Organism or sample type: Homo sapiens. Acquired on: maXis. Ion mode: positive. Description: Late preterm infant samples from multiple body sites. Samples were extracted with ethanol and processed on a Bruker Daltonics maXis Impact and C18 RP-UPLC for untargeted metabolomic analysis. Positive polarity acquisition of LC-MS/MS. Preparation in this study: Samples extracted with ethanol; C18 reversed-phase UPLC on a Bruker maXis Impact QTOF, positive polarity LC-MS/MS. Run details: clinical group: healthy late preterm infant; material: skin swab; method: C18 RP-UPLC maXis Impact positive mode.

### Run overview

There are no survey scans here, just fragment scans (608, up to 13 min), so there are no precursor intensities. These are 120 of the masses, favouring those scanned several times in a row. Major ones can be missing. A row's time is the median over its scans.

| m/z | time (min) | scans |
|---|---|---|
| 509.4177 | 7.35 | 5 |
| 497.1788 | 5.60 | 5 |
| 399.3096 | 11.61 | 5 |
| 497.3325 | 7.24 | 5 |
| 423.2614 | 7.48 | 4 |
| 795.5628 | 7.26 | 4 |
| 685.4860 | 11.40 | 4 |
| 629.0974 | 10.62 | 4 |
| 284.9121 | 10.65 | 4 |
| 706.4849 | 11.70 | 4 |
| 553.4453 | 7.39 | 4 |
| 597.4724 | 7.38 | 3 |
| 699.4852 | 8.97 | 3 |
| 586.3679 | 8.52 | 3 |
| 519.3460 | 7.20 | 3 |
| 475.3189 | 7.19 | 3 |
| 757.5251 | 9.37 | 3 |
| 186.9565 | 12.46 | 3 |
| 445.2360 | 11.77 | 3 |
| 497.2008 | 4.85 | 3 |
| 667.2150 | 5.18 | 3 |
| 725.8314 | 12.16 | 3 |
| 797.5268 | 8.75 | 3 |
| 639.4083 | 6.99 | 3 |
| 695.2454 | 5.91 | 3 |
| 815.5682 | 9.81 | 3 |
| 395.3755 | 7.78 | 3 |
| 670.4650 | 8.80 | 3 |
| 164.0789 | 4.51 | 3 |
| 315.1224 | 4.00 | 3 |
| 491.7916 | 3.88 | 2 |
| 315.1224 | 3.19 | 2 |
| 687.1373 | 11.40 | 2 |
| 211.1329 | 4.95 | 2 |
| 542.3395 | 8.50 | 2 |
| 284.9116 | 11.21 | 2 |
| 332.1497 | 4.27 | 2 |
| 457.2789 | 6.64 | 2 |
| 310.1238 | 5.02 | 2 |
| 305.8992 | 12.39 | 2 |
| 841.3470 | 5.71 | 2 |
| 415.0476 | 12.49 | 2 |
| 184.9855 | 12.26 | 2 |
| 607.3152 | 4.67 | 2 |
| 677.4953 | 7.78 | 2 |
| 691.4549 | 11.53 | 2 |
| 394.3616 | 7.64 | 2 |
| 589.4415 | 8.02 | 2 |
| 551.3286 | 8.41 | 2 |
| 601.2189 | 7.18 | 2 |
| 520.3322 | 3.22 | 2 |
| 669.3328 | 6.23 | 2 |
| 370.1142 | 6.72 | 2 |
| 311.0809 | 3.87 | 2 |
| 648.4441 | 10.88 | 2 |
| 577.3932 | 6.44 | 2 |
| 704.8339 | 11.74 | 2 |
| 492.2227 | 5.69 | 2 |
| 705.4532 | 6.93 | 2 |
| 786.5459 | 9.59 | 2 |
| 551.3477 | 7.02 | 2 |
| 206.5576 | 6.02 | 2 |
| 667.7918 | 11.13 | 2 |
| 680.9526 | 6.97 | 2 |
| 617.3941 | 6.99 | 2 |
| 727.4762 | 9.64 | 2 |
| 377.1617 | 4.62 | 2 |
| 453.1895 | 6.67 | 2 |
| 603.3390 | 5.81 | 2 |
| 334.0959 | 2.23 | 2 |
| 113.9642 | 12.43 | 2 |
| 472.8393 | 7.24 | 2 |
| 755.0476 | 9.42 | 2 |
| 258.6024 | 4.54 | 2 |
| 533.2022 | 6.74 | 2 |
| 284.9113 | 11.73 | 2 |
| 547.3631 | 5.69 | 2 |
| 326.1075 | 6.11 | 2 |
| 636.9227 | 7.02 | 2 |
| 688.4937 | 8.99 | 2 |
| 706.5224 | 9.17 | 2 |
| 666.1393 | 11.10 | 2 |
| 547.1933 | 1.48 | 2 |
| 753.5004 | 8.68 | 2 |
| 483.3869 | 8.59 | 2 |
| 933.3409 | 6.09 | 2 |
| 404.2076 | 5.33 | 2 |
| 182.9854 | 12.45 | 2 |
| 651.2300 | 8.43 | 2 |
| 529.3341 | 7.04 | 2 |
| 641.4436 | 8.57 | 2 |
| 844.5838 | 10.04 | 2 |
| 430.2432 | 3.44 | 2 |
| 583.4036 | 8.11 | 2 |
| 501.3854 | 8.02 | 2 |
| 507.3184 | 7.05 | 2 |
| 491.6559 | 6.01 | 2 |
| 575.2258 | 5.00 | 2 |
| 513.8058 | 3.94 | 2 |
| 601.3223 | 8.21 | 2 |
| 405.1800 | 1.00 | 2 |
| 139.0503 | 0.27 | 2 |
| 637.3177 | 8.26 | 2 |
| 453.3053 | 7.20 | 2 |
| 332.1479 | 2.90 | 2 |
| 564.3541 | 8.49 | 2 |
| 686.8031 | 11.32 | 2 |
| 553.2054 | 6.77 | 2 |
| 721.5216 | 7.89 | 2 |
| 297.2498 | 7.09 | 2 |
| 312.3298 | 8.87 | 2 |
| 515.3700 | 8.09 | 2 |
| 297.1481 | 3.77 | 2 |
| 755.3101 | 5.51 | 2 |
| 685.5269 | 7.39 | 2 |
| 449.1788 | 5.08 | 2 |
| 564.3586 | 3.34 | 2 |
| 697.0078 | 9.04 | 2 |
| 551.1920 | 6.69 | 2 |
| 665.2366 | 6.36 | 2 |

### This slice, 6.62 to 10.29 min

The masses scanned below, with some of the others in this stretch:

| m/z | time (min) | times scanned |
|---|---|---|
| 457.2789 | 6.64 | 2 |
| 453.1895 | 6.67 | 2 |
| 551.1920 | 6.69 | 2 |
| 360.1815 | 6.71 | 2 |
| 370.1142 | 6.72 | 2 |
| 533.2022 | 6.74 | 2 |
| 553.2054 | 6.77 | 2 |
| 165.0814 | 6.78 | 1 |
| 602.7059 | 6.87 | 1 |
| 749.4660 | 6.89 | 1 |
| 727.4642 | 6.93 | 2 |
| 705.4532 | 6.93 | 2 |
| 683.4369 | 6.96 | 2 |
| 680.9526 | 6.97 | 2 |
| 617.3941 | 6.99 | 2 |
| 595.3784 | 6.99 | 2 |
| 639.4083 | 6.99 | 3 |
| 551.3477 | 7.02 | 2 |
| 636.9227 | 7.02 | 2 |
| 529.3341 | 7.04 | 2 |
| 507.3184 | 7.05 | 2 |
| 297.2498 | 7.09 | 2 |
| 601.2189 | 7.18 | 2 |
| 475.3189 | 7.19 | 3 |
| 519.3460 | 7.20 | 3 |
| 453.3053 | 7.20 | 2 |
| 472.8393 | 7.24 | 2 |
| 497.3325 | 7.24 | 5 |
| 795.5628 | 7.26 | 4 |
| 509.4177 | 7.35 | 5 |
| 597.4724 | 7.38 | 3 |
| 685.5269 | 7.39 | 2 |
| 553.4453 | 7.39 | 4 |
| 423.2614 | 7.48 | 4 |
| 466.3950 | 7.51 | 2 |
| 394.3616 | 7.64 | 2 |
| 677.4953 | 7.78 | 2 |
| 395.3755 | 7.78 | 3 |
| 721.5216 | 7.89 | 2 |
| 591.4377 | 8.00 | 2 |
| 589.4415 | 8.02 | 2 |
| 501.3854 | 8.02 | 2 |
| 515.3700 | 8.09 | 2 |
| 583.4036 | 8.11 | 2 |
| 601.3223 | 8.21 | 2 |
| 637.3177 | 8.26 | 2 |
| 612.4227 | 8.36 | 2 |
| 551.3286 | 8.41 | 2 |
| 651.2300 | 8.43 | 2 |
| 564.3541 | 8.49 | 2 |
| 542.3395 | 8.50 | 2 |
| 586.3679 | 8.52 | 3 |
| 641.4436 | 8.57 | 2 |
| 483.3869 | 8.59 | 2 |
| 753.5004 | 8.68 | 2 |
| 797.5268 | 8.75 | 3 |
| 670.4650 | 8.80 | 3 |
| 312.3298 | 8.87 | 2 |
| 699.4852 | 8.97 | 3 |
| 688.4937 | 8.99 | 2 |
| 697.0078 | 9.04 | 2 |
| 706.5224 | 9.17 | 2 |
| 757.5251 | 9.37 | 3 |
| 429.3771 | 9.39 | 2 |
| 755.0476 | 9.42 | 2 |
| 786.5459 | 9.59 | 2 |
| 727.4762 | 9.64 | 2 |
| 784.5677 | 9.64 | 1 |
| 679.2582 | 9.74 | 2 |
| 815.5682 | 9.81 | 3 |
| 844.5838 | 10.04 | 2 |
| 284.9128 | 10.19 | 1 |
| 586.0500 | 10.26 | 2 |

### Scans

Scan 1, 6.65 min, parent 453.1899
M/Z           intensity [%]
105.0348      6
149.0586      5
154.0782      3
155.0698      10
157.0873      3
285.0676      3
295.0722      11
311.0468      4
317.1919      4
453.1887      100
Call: Best ion formula, uncertain: C24H30NaO7+.
Peak assignments: m/z 105.0348 C7H5O+ | m/z 157.0873 C8H13O3+ | m/z 453.1887 C24H30NaO7+ precursor

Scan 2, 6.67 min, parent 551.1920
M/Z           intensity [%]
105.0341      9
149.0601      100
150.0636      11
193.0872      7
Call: Best ion formula, uncertain: C30H31O10+. This scan alone may not settle the call.
Peak assignments: m/z 105.0341 C7H5O+ | m/z 149.0601 C9H9O2+ | m/z 193.0872 C11H13O3+

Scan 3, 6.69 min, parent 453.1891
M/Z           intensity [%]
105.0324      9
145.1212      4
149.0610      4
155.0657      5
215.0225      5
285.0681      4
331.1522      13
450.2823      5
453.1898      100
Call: Best ion formula, uncertain: C24H30NaO7+.
Chance of each structure for C24H30O7 [M+Na]+: CC(COCCOCCOCC(C)OC(=O)c1ccccc1)OC(=O)c1ccccc1, p=0.26 | O=C(OCCCOCCOCCOCCCOC(=O)c1ccccc1)c1ccccc1 (in silico), p=0.03 | other, p=0.71
Peak assignments: m/z 145.1212 C8H17O2+ | m/z 149.0610 C9H9O2+ | m/z 453.1898 C24H30NaO7+ precursor

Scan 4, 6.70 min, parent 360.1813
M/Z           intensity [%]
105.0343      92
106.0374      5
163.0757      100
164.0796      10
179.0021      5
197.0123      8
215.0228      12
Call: [M+NH4]+ of C20H22O5; best candidate, uncertain: Di(propylene glycol) dibenzoate, CC(COCC(C)OC(=O)c1ccccc1)OC(=O)c1ccccc1.
Chance of each structure for C20H22O5 [M+NH4]+: Di(propylene glycol) dibenzoate, CC(COCC(C)OC(=O)c1ccccc1)OC(=O)c1ccccc1, p=0.62 | 2-(2-benzoyloxypropoxy)propyl benzoate, CC(COC(=O)c1ccccc1)OCC(C)OC(=O)c1ccccc1, p=0.14 | 2-(1-benzoyloxypropan-2-yloxy)propyl benzoate, CC(COC(=O)c1ccccc1)OC(C)COC(=O)c1ccccc1, p=0.06 | 3-(3-benzoyloxypropoxy)propyl benzoate, O=C(OCCCOCCCOC(=O)c1ccccc1)c1ccccc1, p=0.04 | other, p=0.14
Peak assignments: m/z 105.0343 C7H5O+ | m/z 163.0757 C10H11O2+

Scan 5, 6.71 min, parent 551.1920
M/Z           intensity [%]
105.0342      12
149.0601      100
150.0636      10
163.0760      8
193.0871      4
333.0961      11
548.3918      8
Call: Ion C30H31O10+, likely [M+H]+ of C30H30O10; structure open.
Chance of each structure for C30H30O10 [M+H]+: O=C(OCCOCCOC(=O)c1ccccc1C(=O)OCCOCCOC(=O)c1ccccc1)c1ccccc1 (in silico), p=0.19 | other, p=0.81
Peak assignments: m/z 105.0342 C7H5O+ | m/z 149.0601 C9H9O2+ | m/z 163.0760 C10H11O2+ | m/z 333.0961 C17H17O7+

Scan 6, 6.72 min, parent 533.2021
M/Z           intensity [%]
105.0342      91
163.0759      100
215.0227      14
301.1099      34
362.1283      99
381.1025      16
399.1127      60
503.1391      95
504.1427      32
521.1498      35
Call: Best ion formula, uncertain: C26H26FN8O4+. The call may need more than this one scan.
Chance of each structure for C26H25FN8O4 [M+H]+: C#CCN(Cc1cc2c(=O)[nH]c(C)nc2cc1C)c1ccc(C(=O)NC(CCc2nn[nH]n2)C(=O)O)c(F)c1, p=0.50 | other, p=0.50

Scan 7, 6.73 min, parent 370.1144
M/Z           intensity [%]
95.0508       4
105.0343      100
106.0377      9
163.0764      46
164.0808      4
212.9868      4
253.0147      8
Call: Not annotated.

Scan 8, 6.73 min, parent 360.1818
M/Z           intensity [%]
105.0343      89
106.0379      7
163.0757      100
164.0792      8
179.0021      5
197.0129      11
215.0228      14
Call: [M+NH4]+ of C20H22O5; best candidate, uncertain: Di(propylene glycol) dibenzoate, CC(COCC(C)OC(=O)c1ccccc1)OC(=O)c1ccccc1.
Chance of each structure for C20H22O5 [M+NH4]+: Di(propylene glycol) dibenzoate, CC(COCC(C)OC(=O)c1ccccc1)OC(=O)c1ccccc1, p=0.62 | 2-(2-benzoyloxypropoxy)propyl benzoate, CC(COC(=O)c1ccccc1)OCC(C)OC(=O)c1ccccc1, p=0.14 | 2-(1-benzoyloxypropan-2-yloxy)propyl benzoate, CC(COC(=O)c1ccccc1)OC(C)COC(=O)c1ccccc1, p=0.06 | 3-(3-benzoyloxypropoxy)propyl benzoate, O=C(OCCCOCCCOC(=O)c1ccccc1)c1ccccc1, p=0.04 | other, p=0.14
Peak assignments: m/z 105.0343 C7H5O+ | m/z 163.0757 C10H11O2+

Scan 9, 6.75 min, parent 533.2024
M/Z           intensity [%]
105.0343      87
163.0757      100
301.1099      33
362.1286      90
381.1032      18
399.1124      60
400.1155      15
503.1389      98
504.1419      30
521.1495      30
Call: Best ion formula, uncertain: C26H26FN8O4+. The call may need more than this one scan.
Chance of each structure for C26H25FN8O4 [M+H]+: C#CCN(Cc1cc2c(=O)[nH]c(C)nc2cc1C)c1ccc(C(=O)NC(CCc2nn[nH]n2)C(=O)O)c(F)c1, p=0.50 | other, p=0.50

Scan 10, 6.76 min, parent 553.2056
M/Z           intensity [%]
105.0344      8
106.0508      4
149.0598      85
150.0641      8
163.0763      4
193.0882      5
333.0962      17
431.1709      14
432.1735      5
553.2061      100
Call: Ion C28H34NaO10+, likely [M+Na]+ of C28H34O10; structure open.
Peak assignments: m/z 105.0344 C7H5O+ | m/z 149.0598 C9H9O2+ | m/z 163.0763 C10H11O2+ | m/z 193.0882 C11H13O3+ | m/z 553.2061 C28H34NaO10+ precursor

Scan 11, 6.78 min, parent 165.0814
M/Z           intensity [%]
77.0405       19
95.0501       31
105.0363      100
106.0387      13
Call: Best ion formula, uncertain: C10H11O2+. What was isolated is the M+2 isotope of that ion.

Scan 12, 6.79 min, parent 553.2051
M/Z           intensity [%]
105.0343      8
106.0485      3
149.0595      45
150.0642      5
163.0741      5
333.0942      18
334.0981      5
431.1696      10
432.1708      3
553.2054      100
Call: Ion C28H34NaO10+, likely [M+Na]+ of C28H34O10; structure open. This scan alone may not settle the call.
Chance of each structure for C28H34O10 [M+Na]+: bis[2-(2-benzoyloxyethoxy)ethyl] hexanedioate, O=C(CCCCC(=O)OCCOCCOC(=O)c1ccccc1)OCCOCCOC(=O)c1ccccc1, p=0.26 | other, p=0.74
Peak assignments: m/z 105.0343 C7H5O+ | m/z 553.2054 C28H34NaO10+ precursor

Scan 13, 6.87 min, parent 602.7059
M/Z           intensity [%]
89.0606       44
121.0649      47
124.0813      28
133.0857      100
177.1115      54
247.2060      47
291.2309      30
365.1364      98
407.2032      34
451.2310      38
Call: By mass alone: 89.0606 C4H9O2+. Possible markers: 89.0606 (polyethylene glycol unit).

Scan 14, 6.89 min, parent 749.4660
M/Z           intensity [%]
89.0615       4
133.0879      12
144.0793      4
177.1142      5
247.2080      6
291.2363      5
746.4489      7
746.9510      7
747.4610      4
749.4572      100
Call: By mass alone: 89.0615 C4H9O2+. Possible markers: 89.0615 (polyethylene glycol unit).

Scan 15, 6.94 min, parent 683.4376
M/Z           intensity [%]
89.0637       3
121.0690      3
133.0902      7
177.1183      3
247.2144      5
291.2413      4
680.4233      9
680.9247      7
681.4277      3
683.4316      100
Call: Best ion formula, uncertain: C35H64NaO11+. This scan alone may not settle the call.

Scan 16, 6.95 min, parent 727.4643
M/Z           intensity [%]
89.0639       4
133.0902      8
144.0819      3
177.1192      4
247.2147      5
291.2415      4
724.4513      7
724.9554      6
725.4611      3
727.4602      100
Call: Best ion formula, uncertain: C37H68NaO12+. Another ion of the same compound would help confirm this.

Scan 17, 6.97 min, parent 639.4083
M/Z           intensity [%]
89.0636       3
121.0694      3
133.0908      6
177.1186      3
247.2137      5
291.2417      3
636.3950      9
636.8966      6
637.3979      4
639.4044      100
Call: Best ion formula, uncertain: C33H60NaO10+. This scan alone may not settle the call.

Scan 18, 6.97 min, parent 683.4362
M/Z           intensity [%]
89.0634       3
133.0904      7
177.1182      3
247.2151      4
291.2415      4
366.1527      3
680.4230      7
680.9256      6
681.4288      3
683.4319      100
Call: Best ion formula, uncertain: C35H64NaO11+. This scan alone may not settle the call.

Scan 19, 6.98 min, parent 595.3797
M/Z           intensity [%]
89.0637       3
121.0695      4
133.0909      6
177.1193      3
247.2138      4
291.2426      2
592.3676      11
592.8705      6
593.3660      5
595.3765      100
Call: Best ion formula, uncertain: C31H56NaO9+. This scan alone may not settle the call.

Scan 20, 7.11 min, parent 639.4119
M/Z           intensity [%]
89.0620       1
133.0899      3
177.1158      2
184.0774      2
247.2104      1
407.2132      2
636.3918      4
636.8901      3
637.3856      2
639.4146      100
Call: Best ion formula, uncertain: C33H60NaO10+. This scan alone may not settle the call.

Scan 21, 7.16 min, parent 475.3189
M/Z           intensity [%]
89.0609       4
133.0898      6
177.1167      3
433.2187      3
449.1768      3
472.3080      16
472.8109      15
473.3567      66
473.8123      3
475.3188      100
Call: Best ion formula, uncertain: C27H43N2O5+. The call may need more than this one scan.

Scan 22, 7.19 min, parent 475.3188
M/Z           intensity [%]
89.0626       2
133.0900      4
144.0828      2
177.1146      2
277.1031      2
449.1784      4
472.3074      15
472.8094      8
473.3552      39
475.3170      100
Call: Best ion formula, uncertain: C27H43N2O5+. The call may need more than this one scan.

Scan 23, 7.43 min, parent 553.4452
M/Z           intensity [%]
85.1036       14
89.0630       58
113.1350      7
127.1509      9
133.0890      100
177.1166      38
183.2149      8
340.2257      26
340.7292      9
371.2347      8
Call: Best ion formula, uncertain: C28H61N2O8+. Another ion of the same compound would help confirm this.

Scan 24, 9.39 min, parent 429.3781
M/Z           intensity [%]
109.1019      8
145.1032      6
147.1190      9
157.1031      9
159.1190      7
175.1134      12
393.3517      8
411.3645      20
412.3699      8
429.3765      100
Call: Ion C29H49O2+, likely [M+H]+ of C29H48O2; structure open. This scan alone may not settle the call.
Chance of each structure for C29H48O2 [M+H]+: CCC(CCC(C)C1CCC2C3C(=O)C=C4CC(O)CCC4(C)C3CCC12C)C(C)C, p=0.27 | CCC(CCC(C)C1CCC2C3C(C=O)=C4CC(O)CCC4(C)C3CCC12C)C(C)C, p=0.08 | Stigmastane-3,6-dione, CCC(CCC(C)C1CCC2C3CC(=O)C4CC(=O)CCC4(C)C3CCC12C)C(C)C, p=0.04 | CCC(CCC(C)C1CCC2C3C(=O)C(=O)C4CCCCC4(C)C3CCC12C)C(C)C, p=0.03 | other, p=0.58
Peak assignments: m/z 109.1019 C8H13+ | m/z 145.1032 C11H13+ | m/z 147.1190 C11H15+ | m/z 157.1031 C12H13+ | m/z 159.1190 C12H15+ | m/z 175.1134 C12H15O+ | m/z 393.3517 C29H45+ | m/z 411.3645 C29H47O+ | m/z 429.3765 C29H49O2+ precursor

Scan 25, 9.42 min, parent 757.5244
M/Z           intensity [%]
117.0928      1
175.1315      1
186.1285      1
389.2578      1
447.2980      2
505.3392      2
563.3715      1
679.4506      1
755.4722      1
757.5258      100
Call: Best ion formula, uncertain: C42H75N2NaO6P+. Another ion of the same compound would help confirm this.
Peak assignments: m/z 117.0928 C6H13O2+ | m/z 175.1315 C9H19O3+ | m/z 186.1285 C13H16N+ | m/z 757.5258 C42H75N2NaO6P+ precursor

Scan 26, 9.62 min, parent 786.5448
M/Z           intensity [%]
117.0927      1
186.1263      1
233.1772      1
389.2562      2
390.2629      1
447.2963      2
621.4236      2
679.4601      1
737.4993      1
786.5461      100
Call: Likely the lipid PC O-36:6 (C44H78NO7P, [M+Na]+). Another ion of the same compound would help confirm this.
Peak assignments: m/z 117.0927 C6H13O2+ | m/z 233.1772 C12H25O4+ | m/z 786.5461 C44H78NNaO7P+ precursor

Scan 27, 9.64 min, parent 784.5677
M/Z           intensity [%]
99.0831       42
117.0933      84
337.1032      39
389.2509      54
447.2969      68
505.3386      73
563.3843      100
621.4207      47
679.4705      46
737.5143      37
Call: [M]+ of C44H83NO6PS; a weak lead is arachidonoyl monothiophosphatidylcholine, CCCCCC=CCC=CCC=CCC=CCCCC(=O)SC(COCCCCCCCCCCCCCCCC)COP(=O)(O)OCC[N+](C)(C)C or something close to it. This scan alone may not settle the call.
Peak assignments: m/z 447.2969 C27H43O3S+

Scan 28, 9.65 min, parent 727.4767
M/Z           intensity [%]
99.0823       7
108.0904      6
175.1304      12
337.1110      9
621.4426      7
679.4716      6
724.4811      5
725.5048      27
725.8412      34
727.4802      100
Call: Losses from the precursor: CH4S to 679.4716. By mass alone: 99.0823 C6H11O+.

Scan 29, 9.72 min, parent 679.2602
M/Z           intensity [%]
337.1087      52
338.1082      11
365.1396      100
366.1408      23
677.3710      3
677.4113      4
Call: Formula candidates: C33H43O15+, score 0.36.

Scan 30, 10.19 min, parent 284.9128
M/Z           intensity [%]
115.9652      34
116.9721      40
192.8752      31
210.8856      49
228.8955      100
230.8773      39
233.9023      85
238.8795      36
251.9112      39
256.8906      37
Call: Reads as inorganic or metal-containing ion.

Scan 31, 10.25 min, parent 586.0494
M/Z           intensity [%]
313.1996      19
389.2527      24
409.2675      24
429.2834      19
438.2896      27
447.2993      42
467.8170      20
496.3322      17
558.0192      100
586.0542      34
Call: Losses from the precursor: C2H4 to 558.0192.

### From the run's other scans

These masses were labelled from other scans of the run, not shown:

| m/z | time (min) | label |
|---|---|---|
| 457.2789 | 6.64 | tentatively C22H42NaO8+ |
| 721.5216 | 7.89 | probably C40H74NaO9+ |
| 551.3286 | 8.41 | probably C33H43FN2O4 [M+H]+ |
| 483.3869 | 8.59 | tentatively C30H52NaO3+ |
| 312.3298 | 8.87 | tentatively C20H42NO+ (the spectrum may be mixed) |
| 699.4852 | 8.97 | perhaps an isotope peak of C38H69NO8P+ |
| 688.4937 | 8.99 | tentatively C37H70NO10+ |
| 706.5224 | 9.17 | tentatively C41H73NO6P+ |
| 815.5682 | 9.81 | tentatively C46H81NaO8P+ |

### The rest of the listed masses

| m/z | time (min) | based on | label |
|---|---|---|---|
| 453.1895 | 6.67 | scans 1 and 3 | tentatively C24H30NaO7+ |
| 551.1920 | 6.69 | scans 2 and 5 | probably C30H30O10 [M+H]+ |
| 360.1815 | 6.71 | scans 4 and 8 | tentatively Di(propylene glycol) dibenzoate, C20H22O5 [M+NH4]+, usually a lab contaminant |
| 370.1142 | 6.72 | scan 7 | unassigned |
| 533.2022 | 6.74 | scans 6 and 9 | tentatively C26H26FN8O4+ |
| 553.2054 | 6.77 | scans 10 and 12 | probably C28H34O10 [M+Na]+ |
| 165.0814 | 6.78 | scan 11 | perhaps an isotope peak of C10H11O2+ |
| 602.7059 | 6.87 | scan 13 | unassigned |
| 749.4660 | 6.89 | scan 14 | unassigned |
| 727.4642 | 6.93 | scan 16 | tentatively C37H68NaO12+, in a PEG-type series, so probably a contaminant |
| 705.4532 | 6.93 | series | probably an ethoxylated polymer, in a series 44.026 Da apart in neutral mass |
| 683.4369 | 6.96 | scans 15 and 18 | tentatively C35H64NaO11+, in a PEG-type series, so probably a contaminant |
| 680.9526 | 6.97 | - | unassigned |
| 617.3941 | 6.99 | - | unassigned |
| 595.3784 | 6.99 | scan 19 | tentatively C31H56NaO9+, in a PEG-type series, so probably a contaminant |
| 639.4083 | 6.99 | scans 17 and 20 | tentatively C33H60NaO10+, in a PEG-type series, so probably a contaminant |
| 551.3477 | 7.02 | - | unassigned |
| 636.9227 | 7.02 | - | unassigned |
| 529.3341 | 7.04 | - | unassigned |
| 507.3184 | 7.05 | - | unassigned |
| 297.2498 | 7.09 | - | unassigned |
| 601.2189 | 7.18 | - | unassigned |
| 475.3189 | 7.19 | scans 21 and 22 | tentatively C27H43N2O5+ |
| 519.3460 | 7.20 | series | probably an ethoxylated polymer, in a series 44.026 Da apart in neutral mass |
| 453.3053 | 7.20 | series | probably an ethoxylated polymer, in a series 44.026 Da apart in neutral mass |
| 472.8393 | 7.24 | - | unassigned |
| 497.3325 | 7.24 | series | probably an ethoxylated polymer, in a series 44.026 Da apart in neutral mass |
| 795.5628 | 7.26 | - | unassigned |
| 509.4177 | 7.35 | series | probably an ethoxylated polymer, in a series 44.026 Da apart in neutral mass |
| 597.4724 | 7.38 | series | probably an ethoxylated polymer, in a series 44.026 Da apart in neutral mass |
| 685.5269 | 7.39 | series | probably an ethoxylated polymer, in a series 44.026 Da apart in neutral mass |
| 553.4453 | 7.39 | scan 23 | tentatively C28H61N2O8+ |
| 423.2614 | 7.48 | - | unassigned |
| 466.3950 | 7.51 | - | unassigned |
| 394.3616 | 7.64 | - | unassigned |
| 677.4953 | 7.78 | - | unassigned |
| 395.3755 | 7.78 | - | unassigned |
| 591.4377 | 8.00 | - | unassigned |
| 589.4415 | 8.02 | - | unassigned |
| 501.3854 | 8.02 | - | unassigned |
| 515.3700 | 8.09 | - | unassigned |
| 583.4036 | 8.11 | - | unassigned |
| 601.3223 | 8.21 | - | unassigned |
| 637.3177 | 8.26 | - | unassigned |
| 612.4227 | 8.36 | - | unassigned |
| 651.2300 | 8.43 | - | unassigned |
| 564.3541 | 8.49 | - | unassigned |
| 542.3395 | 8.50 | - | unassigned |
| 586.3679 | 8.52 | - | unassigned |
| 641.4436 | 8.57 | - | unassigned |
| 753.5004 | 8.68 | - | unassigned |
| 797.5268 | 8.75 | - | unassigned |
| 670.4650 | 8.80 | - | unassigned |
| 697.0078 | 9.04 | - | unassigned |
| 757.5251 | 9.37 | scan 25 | tentatively C42H75N2NaO6P+ |
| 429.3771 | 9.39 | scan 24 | probably C29H48O2 [M+H]+ |
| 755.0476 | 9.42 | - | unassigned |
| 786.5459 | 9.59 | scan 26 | likely PC O-36:6, C44H78NO7P [M+Na]+ |
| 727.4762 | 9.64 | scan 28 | unassigned |
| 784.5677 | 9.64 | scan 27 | tentatively arachidonoyl monothiophosphatidylcholine or an isomer, C44H83NO6PS [M]+ |
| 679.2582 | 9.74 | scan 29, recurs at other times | unassigned (perhaps background, or a peak's tail) |
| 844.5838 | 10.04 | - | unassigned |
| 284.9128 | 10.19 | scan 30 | probably an inorganic or metal-containing ion |
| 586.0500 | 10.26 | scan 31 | unassigned |